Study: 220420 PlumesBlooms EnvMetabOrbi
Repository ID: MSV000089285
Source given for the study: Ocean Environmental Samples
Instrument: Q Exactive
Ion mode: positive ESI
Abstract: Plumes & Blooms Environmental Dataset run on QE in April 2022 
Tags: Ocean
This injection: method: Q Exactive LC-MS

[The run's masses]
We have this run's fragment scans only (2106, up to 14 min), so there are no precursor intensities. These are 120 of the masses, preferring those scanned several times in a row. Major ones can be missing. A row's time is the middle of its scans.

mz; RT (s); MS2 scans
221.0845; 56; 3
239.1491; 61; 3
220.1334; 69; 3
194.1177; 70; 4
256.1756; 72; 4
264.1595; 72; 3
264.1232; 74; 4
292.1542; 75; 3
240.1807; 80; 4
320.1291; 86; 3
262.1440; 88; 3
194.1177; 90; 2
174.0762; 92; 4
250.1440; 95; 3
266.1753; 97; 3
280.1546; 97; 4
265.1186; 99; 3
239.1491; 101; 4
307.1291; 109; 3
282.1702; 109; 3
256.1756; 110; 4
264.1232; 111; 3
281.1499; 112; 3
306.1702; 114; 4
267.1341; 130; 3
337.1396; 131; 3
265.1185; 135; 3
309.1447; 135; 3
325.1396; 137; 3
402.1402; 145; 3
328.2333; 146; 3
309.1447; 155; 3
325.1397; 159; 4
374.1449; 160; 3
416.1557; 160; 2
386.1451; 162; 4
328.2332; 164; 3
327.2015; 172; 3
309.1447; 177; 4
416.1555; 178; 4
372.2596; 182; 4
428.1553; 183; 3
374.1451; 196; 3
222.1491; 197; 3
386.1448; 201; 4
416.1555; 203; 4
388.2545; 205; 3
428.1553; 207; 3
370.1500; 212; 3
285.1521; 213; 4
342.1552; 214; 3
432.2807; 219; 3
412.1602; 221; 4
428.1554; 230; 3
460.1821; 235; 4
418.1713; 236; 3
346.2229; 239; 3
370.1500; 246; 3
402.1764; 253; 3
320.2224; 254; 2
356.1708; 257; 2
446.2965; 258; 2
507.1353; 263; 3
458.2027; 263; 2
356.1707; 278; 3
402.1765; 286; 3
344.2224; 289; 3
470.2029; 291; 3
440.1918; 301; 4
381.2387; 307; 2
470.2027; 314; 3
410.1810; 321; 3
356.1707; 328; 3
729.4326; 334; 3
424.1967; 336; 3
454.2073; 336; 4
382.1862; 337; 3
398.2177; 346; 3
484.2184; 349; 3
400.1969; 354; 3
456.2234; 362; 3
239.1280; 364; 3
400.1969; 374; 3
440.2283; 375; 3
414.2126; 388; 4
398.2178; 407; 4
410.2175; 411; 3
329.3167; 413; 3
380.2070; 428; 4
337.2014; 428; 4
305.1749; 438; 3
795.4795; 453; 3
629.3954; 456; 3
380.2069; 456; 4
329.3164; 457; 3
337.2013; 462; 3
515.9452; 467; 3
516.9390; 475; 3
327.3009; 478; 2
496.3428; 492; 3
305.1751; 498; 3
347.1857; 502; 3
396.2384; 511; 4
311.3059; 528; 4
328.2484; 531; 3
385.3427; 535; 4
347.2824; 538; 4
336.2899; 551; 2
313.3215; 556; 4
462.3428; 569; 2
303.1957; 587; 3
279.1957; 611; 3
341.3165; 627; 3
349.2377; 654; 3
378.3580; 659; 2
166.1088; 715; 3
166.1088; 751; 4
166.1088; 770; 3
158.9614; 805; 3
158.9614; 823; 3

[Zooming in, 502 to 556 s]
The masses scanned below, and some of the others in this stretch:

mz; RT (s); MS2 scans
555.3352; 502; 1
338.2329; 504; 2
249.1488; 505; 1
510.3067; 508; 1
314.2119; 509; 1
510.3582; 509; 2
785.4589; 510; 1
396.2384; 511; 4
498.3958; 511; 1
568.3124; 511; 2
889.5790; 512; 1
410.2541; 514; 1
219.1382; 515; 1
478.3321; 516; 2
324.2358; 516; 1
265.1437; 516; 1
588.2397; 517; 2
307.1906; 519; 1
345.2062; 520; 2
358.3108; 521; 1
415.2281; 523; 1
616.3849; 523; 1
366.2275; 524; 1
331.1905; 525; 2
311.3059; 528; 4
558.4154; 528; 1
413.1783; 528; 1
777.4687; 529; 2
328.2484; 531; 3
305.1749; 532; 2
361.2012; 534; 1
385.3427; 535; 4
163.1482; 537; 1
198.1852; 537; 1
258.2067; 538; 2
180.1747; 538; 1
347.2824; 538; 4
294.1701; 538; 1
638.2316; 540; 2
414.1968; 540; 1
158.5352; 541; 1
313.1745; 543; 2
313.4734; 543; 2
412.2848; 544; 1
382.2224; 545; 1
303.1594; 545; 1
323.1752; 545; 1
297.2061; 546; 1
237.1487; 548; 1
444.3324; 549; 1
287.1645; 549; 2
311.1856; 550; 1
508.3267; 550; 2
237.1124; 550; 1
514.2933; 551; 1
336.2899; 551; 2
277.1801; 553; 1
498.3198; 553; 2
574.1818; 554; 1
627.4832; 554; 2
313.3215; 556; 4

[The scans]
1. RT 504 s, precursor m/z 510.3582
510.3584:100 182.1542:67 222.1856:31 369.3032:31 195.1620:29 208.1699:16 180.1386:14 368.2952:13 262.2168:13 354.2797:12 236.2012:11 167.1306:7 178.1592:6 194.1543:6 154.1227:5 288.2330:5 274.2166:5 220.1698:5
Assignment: Ion formula probably C32H48NO4+. Estimated probability 0.80.
Peaks:
154.1227: C9H16NO+
178.1592: C12H20N+
180.1386: C11H18NO+
182.1542: C11H20NO+
194.1543: C12H20NO+
208.1699: C13H22NO+
220.1698: C14H22NO+
222.1856: C14H24NO+
236.2012: C15H26NO+
262.2168: C17H28NO+
274.2166: C18H28NO+
288.2330: C19H30NO+
354.2797: C24H36NO+ loss of C8H12O3
368.2952: C25H38NO+ loss of C7H10O3
369.3032: C25H39NO+•
510.3584: C32H48NO4+ (precursor)

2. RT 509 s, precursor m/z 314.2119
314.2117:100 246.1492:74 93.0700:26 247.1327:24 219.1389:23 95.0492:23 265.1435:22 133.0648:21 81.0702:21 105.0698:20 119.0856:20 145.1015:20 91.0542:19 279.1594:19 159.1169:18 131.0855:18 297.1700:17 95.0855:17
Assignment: Ion formula probably C20H28NO2+. Estimated probability 0.81.
Peaks:
81.0702: C6H9+
91.0542: C7H7+
93.0700: C7H9+
95.0492: C6H7O+
95.0855: C7H11+
105.0698: C8H9+
119.0856: C9H11+ loss of C11H17NO2
131.0855: C10H11+ loss of C10H17NO2
133.0648: C9H9O+ loss of C11H19NO
145.1015: C11H13+ loss of C9H15NO2
159.1169: C12H15+ loss of C8H13NO2
219.1389: C14H19O2+ loss of C6H9N
246.1492: C15H20NO2+ loss of C5H8
314.2117: C20H28NO2+ (precursor)

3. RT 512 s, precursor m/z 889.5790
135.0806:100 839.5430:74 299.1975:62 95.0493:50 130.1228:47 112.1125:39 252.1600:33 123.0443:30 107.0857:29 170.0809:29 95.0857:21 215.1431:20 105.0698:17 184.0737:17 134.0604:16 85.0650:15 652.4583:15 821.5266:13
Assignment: Small ions: 170.0809 C8H12NO3+, 135.0806 C9H11O+, 130.1228 C7H16NO+, 123.0443 C7H7O2+, 112.1125 C7H14N+, 107.0857 C8H11+, 105.0698 C8H9+, 95.0857 C7H11+, 95.0493 C6H7O+, 85.0650 C5H9O+.

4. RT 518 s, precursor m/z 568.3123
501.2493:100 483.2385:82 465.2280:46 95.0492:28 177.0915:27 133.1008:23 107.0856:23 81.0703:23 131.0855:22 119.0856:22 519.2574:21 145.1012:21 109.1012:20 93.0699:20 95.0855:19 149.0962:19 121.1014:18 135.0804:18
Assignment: Likely formula C29H42O10 ([M+NH4]+, ion C29H46NO10+). Estimated probability 0.93.
Peaks:
81.0703: C6H9+
93.0699: C7H9+
95.0492: C6H7O+
95.0855: C7H11+
107.0856: C8H11+
109.1012: C8H13+
119.0856: C9H11+
121.1014: C9H13+
131.0855: C10H11+
133.1008: C10H13+
135.0804: C9H11O+
145.1012: C11H13+
149.0962: C10H13O+
177.0915: C11H13O2+
465.2280: C28H33O6+
483.2385: C28H35O7+
501.2493: C28H37O8+

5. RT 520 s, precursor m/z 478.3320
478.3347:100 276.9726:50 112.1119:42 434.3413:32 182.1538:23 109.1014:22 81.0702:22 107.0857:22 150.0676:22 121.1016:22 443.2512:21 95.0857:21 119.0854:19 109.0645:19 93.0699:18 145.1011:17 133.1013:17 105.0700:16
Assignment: Precursor loses CO2 to 434.3413. Small ions: 145.1011 C11H13+, 133.1013 C10H13+, 121.1016 C9H13+, 119.0854 C9H11+, 112.1119 C7H14N+, 109.1014 C8H13+, 109.0645 C7H9O+, 107.0857 C8H11+, 105.0700 C8H9+, 95.0857 C7H11+, 93.0699 C7H9+, 81.0702 C6H9+.

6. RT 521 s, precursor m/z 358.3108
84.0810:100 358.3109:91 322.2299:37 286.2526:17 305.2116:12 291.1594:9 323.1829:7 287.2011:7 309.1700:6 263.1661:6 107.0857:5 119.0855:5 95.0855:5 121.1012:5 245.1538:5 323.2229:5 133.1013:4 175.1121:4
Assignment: Ion formula probably C24H40NO+. Estimated probability 0.72.
Peaks:
84.0810: C5H10N+
95.0855: C7H11+
107.0857: C8H11+
119.0855: C9H11+
121.1012: C9H13+
133.1013: C10H13+
175.1121: C12H15O+ loss of C12H25N
286.2526: C20H32N+ loss of C4H8O
358.3109: C24H40NO+ (precursor)

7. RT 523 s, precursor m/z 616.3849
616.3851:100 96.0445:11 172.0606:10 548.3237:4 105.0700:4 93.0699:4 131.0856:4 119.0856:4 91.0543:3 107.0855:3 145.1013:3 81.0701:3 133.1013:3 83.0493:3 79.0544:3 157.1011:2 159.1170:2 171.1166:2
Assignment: Ion formula probably C35H54NO8+. Estimated probability 0.86.
Peaks:
79.0544: C6H7+
81.0701: C6H9+
83.0493: C5H7O+
91.0543: C7H7+
93.0699: C7H9+
96.0445: C5H6NO+
105.0700: C8H9+
107.0855: C8H11+
119.0856: C9H11+
131.0856: C10H11+
133.1013: C10H13+
145.1013: C11H13+
157.1011: C12H13+
159.1170: C12H15+
171.1166: C13H15+
172.0606: C7H10NO4+
548.3237: C30H46NO8+ loss of C5H8
616.3851: C35H54NO8+ (precursor)

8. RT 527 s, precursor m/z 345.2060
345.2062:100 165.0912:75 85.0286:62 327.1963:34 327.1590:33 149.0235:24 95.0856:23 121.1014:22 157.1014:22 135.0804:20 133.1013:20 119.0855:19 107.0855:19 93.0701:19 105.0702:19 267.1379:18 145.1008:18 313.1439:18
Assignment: The ion is C21H29O4+. Estimated probability 1.00.
Peaks:
85.0286: C4H5O2+
93.0701: C7H9+
95.0856: C7H11+
105.0702: C8H9+
107.0855: C8H11+
119.0855: C9H11+
121.1014: C9H13+
133.1013: C10H13+
135.0804: C9H11O+
145.1008: C11H13+
149.0235: C8H5O3+ loss of C13H24O
157.1014: C12H13+ loss of C9H16O4
165.0912: C10H13O2+ loss of C11H16O2
267.1379: C18H19O2+
327.1963: C21H27O3+ loss of H2O
345.2062: C21H29O4+ (precursor)

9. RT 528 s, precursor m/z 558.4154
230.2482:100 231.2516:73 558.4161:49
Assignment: The ion is C34H56NO5+. Estimated probability 0.91.
Peaks:
230.2482: C14H32NO+
558.4161: C34H56NO5+ (precursor)

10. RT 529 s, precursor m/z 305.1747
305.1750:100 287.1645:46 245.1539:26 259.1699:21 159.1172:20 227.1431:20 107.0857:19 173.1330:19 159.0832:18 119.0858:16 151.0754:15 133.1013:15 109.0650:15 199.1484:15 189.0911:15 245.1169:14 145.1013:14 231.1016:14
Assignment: The ion is C18H25O4+. Estimated probability 1.00.
Peaks:
107.0857: C8H11+ loss of C10H14O4
109.0650: C7H9O+ loss of C11H16O3
119.0858: C9H11+ loss of C9H14O4
133.1013: C10H13+ loss of C8H12O4
145.1013: C11H13+ loss of C7H12O4
151.0754: C9H11O2+ loss of C9H14O2
159.1172: C12H15+ loss of C6H10O4
173.1330: C13H17+ loss of C5H8O4
189.0911: C12H13O2+ loss of C6H12O2
199.1484: C15H19+ loss of C3H6O4
227.1431: C16H19O+ loss of C2H6O3
231.1016: C14H15O3+ loss of C4H10O
245.1169: C15H17O3+ loss of C3H8O
245.1539: C16H21O2+ loss of C2H4O2
259.1699: C17H23O2+ loss of CH2O2
287.1645: C18H23O3+ loss of H2O
305.1750: C18H25O4+ (precursor)

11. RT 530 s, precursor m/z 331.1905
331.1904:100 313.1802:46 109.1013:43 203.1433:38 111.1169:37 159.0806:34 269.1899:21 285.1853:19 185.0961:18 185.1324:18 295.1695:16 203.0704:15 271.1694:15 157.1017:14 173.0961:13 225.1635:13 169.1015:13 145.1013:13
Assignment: The ion is C20H27O4+. Estimated probability 1.00.
Peaks:
109.1013: C8H13+
111.1169: C8H15+
145.1013: C11H13+ loss of C9H14O4
157.1017: C12H13+ loss of C8H14O4
159.0806: C11H11O+ loss of C9H16O3
169.1015: C13H13+ loss of C7H14O4
173.0961: C12H13O+ loss of C8H14O3
185.0961: C13H13O+ loss of C7H14O3
185.1324: C14H17+ loss of C6H10O4
203.0704: C12H11O3+ loss of C8H16O
203.1433: C14H19O+ loss of C6H8O3
225.1635: C17H21+ loss of C3H6O4
269.1899: C19H25O+ loss of CH2O3
271.1694: C18H23O2+ loss of C2H4O2
285.1853: C19H25O2+ loss of CH2O2
295.1695: C20H23O2+ loss of 2 H2O
313.1802: C20H25O3+ loss of H2O
331.1904: C20H27O4+ (precursor)

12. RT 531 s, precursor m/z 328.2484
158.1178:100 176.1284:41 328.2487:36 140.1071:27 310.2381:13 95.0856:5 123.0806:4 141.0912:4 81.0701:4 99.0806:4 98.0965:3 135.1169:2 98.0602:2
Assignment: Level 3: C18H33NO4 | [M+H]+ | CC(C)CC1NC(=O)CCCCCCCC(C)OC(=O)CC1O or isomer.
Peaks:
123.0806: C8H11O+
135.1169: C10H15+ loss of C8H19NO4
140.1071: C8H14NO+ loss of C10H20O3
158.1178: C8H16NO2+ loss of C10H18O2
176.1284: C8H18NO3+ loss of C10H16O
310.2381: C18H32NO3+ loss of H2O
328.2487: C18H34NO4+ (precursor)

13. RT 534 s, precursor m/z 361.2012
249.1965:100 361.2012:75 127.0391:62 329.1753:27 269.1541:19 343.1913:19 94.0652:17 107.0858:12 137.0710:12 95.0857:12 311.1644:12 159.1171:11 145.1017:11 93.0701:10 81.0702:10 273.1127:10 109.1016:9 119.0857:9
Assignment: The ion is C21H29O5+. Estimated probability 1.00.
Peaks:
81.0702: C6H9+
93.0701: C7H9+
95.0857: C7H11+
107.0858: C8H11+
109.1016: C8H13+
119.0857: C9H11+
127.0391: C6H7O3+
145.1017: C11H13+
159.1171: C12H15+
269.1541: C18H21O2+ loss of C3H8O3
273.1127: C16H17O4+ loss of C5H12O
311.1644: C20H23O3+
329.1753: C20H25O4+ loss of CH4O
343.1913: C21H27O4+ loss of H2O
361.2012: C21H29O5+ (precursor)

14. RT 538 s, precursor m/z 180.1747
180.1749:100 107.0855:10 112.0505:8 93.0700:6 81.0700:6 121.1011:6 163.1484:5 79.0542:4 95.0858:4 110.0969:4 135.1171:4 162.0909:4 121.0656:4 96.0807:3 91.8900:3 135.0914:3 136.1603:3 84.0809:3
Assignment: The ion is C12H22N+. May be an in-source fragment. Estimated probability 1.00.
Peaks:
79.0542: C6H7+ loss of C6H15N
81.0700: C6H9+ loss of C6H13N
84.0809: C5H10N+ loss of C7H12
93.0700: C7H9+ loss of C5H13N
95.0858: C7H11+ loss of C5H11N
96.0807: C6H10N+ loss of C6H12
107.0855: C8H11+ loss of C4H11N
110.0969: C7H12N+ loss of C5H10
121.1011: C9H13+ loss of C3H9N
135.1171: C10H15+ loss of C2H7N
163.1484: C12H19+ loss of NH3
180.1749: C12H22N+ (precursor)

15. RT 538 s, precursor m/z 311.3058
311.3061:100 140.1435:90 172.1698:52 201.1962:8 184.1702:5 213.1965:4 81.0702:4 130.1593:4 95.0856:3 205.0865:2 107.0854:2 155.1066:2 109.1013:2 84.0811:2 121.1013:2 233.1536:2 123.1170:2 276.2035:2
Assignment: Likely formula C19H38N2O ([M+H]+, ion C19H39N2O+). Estimated probability 0.92.
Peaks:
81.0702: C6H9+
140.1435: C9H18N+ loss of C10H21NO
172.1698: C10H22NO+ loss of C9H17N
184.1702: C11H22NO+ loss of C8H17N
201.1962: C11H25N2O+ loss of C8H14
213.1965: C12H25N2O+ loss of C7H14
311.3061: C19H39N2O+ (precursor)

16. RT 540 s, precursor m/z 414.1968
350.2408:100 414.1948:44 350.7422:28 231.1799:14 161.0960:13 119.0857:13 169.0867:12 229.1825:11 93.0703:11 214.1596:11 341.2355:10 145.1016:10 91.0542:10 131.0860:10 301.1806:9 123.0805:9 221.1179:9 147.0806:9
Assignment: Small ions: 161.0960 C11H13O+, 145.1016 C11H13+, 131.0860 C10H11+, 123.0805 C8H11O+, 119.0857 C9H11+, 93.0703 C7H9+, 91.0542 C7H7+.

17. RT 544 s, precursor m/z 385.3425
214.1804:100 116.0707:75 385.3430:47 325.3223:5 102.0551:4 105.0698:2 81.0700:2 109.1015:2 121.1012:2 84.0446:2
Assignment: Likely formula C22H44N2O3 ([M+H]+, ion C22H45N2O3+). Estimated probability 0.98.
Peaks:
116.0707: C5H10NO2+
214.1804: C12H24NO2+ loss of C10H21NO
325.3223: C20H41N2O+ loss of C2H4O2
385.3430: C22H45N2O3+ (precursor)

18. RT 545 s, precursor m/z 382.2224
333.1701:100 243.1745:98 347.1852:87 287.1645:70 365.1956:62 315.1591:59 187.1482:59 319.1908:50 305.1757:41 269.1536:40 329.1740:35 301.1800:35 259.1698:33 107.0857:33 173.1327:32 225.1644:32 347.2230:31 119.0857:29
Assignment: Likely formula C20H28O6 ([M+NH4]+, ion C20H32NO6+). Estimated probability 0.97.
Peaks:
107.0857: C8H11+
119.0857: C9H11+
173.1327: C13H17+
187.1482: C14H19+ loss of C6H13NO6
225.1644: C17H21+
243.1745: C17H23O+ loss of C3H9NO5
259.1698: C17H23O2+ loss of C3H9NO4
269.1536: C18H21O2+
287.1645: C18H23O3+
301.1800: C19H25O3+
305.1757: C18H25O4+ loss of C2H7NO2
315.1591: C19H23O4+
319.1908: C19H27O4+ loss of CH5NO2
333.1701: C19H25O5+
347.1852: C20H27O5+ loss of H2O + NH3
365.1956: C20H29O6+ loss of NH3

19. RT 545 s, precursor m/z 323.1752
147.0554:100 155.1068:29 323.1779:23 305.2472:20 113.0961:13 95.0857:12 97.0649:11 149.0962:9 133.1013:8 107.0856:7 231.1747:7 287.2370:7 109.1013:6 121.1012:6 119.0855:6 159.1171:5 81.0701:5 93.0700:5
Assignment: Small ions: 159.1171 C12H15+, 155.1068 C9H15O2+, 149.0962 C10H13O+, 133.1013 C10H13+, 121.1012 C9H13+, 119.0855 C9H11+, 113.0961 C7H13O+, 109.1013 C8H13+, 107.0856 C8H11+, 97.0649 C6H9O+, 95.0857 C7H11+, 93.0700 C7H9+, 81.0701 C6H9+. Tentative formulas, best first: C20H23N2O2+, score 0.24.

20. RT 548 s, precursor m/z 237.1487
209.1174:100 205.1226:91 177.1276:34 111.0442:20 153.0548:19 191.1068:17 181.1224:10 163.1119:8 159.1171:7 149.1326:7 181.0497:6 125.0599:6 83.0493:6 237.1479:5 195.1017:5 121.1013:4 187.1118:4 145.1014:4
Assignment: The ion is C14H21O3+. Estimated probability 1.00.
Peaks:
83.0493: C5H7O+ loss of C9H14O2
111.0442: C6H7O2+ loss of C8H14O
121.1013: C9H13+ loss of C5H8O3
125.0599: C7H9O2+ loss of C7H12O
145.1014: C11H13+ loss of C3H8O3
149.1326: C11H17+ loss of C3H4O3
153.0548: C8H9O3+ loss of C6H12
159.1171: C12H15+ loss of C2H6O3
163.1119: C11H15O+ loss of C3H6O2
177.1276: C12H17O+ loss of C2H4O2
181.1224: C11H17O2+ loss of C3H4O
187.1118: C13H15O+
191.1068: C12H15O2+ loss of C2H6O
195.1017: C11H15O3+ loss of C3H6
205.1226: C13H17O2+ loss of CH4O
209.1174: C12H17O3+ loss of C2H4
237.1479: C14H21O3+ (precursor)

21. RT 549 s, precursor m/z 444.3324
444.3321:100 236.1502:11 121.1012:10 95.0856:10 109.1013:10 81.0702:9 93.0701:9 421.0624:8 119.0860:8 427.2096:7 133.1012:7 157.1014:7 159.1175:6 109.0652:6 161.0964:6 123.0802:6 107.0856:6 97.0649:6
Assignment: Lipid: LDGTS 14:1 (C24H45NO6, [M+H]+). The chain is known only by its carbons and double bonds.
Peaks:
81.0702: C6H9+
93.0701: C7H9+
95.0856: C7H11+
97.0649: C6H9O+
107.0856: C8H11+
109.0652: C7H9O+
109.1013: C8H13+
119.0860: C9H11+
121.1012: C9H13+
123.0802: C8H11O+
133.1012: C10H13+
157.1014: C12H13+
159.1175: C12H15+
161.0964: C11H13O+
236.1502: C10H22NO5+
444.3321: C24H46NO6+ (precursor)

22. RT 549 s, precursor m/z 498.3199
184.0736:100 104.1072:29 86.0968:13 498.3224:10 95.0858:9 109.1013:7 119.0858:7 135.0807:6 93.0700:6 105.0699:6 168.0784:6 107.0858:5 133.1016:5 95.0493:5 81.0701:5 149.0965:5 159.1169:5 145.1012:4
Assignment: The ion is C23H49NO8P+. Estimated probability 0.98.
Peaks:
81.0701: C6H9+
86.0968: C5H12N+
93.0700: C7H9+
95.0493: C6H7O+
95.0858: C7H11+
104.1072: C5H14NO+
105.0699: C8H9+
107.0858: C8H11+
109.1013: C8H13+
119.0858: C9H11+
133.1016: C10H13+
135.0807: C9H11O+
145.1012: C11H13+
149.0965: C10H13O+
159.1169: C12H15+
168.0784: C5H15NO3P+
184.0736: C5H15NO4P+
498.3224: C23H49NO8P+ (precursor)

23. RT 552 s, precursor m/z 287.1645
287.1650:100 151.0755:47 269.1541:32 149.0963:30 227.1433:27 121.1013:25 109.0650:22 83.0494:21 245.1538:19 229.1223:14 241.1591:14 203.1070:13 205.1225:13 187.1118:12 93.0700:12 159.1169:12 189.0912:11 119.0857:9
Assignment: The ion is C18H23O3+. Estimated probability 1.00.
Peaks:
83.0494: C5H7O+
93.0700: C7H9+ loss of C11H14O3
109.0650: C7H9O+ loss of C11H14O2
119.0857: C9H11+ loss of C9H12O3
121.1013: C9H13+ loss of C9H10O3
149.0963: C10H13O+ loss of C8H10O2
151.0755: C9H11O2+ loss of C9H12O
159.1169: C12H15+ loss of C6H8O3
187.1118: C13H15O+ loss of C5H8O2
189.0912: C12H13O2+ loss of C6H10O
203.1070: C13H15O2+ loss of C5H8O
205.1225: C13H17O2+ loss of C5H6O
227.1433: C16H19O+ loss of C2H4O2
229.1223: C15H17O2+ loss of C3H6O
241.1591: C17H21O+ loss of CH2O2
245.1538: C16H21O2+ loss of C2H2O
269.1541: C18H21O2+ loss of H2O
287.1650: C18H23O3+ (precursor)

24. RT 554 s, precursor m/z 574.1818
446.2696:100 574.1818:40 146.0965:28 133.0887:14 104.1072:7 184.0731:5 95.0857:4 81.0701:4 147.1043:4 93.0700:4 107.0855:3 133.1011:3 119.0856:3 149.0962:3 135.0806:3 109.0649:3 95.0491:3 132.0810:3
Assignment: Small ions: 146.0965 C10H12N+, 104.1072 C5H14NO+.

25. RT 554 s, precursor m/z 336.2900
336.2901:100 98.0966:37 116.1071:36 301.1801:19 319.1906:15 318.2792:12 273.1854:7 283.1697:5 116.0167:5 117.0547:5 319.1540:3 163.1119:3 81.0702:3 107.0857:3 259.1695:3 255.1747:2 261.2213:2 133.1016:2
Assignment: Likely formula C21H37NO2 ([M+H]+, ion C21H38NO2+). Estimated probability 0.93.
Peaks:
81.0702: C6H9+
98.0966: C6H12N+
107.0857: C8H11+
116.1071: C6H14NO+
133.1016: C10H13+
163.1119: C11H15O+ loss of C10H23NO
261.2213: C18H29O+ loss of C3H9NO
318.2792: C21H36NO+ loss of H2O
336.2901: C21H38NO2+ (precursor)

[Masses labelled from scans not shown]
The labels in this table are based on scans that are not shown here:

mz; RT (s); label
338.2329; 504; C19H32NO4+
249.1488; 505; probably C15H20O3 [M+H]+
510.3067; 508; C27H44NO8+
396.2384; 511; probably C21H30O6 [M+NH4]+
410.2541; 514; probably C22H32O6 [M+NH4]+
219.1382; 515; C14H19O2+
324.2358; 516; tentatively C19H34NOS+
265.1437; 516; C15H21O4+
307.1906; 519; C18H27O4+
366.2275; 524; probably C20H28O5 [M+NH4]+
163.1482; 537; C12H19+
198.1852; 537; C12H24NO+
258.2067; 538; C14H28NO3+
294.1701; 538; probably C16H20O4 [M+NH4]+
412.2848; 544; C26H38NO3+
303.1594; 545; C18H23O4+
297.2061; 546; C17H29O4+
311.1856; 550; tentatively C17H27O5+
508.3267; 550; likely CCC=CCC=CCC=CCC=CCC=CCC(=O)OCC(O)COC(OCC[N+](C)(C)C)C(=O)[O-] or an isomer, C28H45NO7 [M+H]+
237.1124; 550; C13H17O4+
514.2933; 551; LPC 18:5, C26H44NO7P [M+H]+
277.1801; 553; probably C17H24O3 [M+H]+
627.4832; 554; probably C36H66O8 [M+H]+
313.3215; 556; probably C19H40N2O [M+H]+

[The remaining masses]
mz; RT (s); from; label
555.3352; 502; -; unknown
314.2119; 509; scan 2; tentatively C20H28NO2+
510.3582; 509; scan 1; tentatively C32H48NO4+
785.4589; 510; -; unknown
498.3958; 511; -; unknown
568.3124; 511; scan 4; probably C29H42O10 [M+NH4]+
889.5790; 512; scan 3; unknown
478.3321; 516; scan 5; unknown
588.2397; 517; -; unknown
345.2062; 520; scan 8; C21H29O4+
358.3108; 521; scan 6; tentatively C24H40NO+
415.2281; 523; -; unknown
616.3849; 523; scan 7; tentatively C35H54NO8+
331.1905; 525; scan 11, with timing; probably [M+H-H2O]+ of the molecule that gives 366.2275 (C20H28O5)
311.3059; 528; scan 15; probably C19H38N2O [M+H]+
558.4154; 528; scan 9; C34H56NO5+
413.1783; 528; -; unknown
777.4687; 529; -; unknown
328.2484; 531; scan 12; tentatively CC(C)CC1NC(=O)CCCCCCCC(C)OC(=O)CC1O or an isomer, C18H33NO4 [M+H]+
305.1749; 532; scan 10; C18H25O4+
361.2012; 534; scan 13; C21H29O5+
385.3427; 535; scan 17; probably C22H44N2O3 [M+H]+
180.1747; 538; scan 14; C12H22N+
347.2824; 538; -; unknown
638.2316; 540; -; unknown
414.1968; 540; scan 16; unknown
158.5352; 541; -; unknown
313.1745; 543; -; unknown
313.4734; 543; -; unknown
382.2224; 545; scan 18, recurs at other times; probably C20H28O6 [M+NH4]+ (perhaps background, or a peak's tail)
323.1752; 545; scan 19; unknown
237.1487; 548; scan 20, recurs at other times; C14H21O3+ (perhaps background, or a peak's tail)
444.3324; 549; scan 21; LDGTS 14:1, C24H45NO6 [M+H]+
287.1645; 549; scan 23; C18H23O3+
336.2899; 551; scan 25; probably C21H37NO2 [M+H]+
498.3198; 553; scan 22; C23H49NO8P+
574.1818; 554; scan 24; unknown

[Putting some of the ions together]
- At 524 s, 2 masses probably come from one molecule, C20H28O5: 366.2275 [M+NH4]+ and 331.1905 [M+H-H2O]+.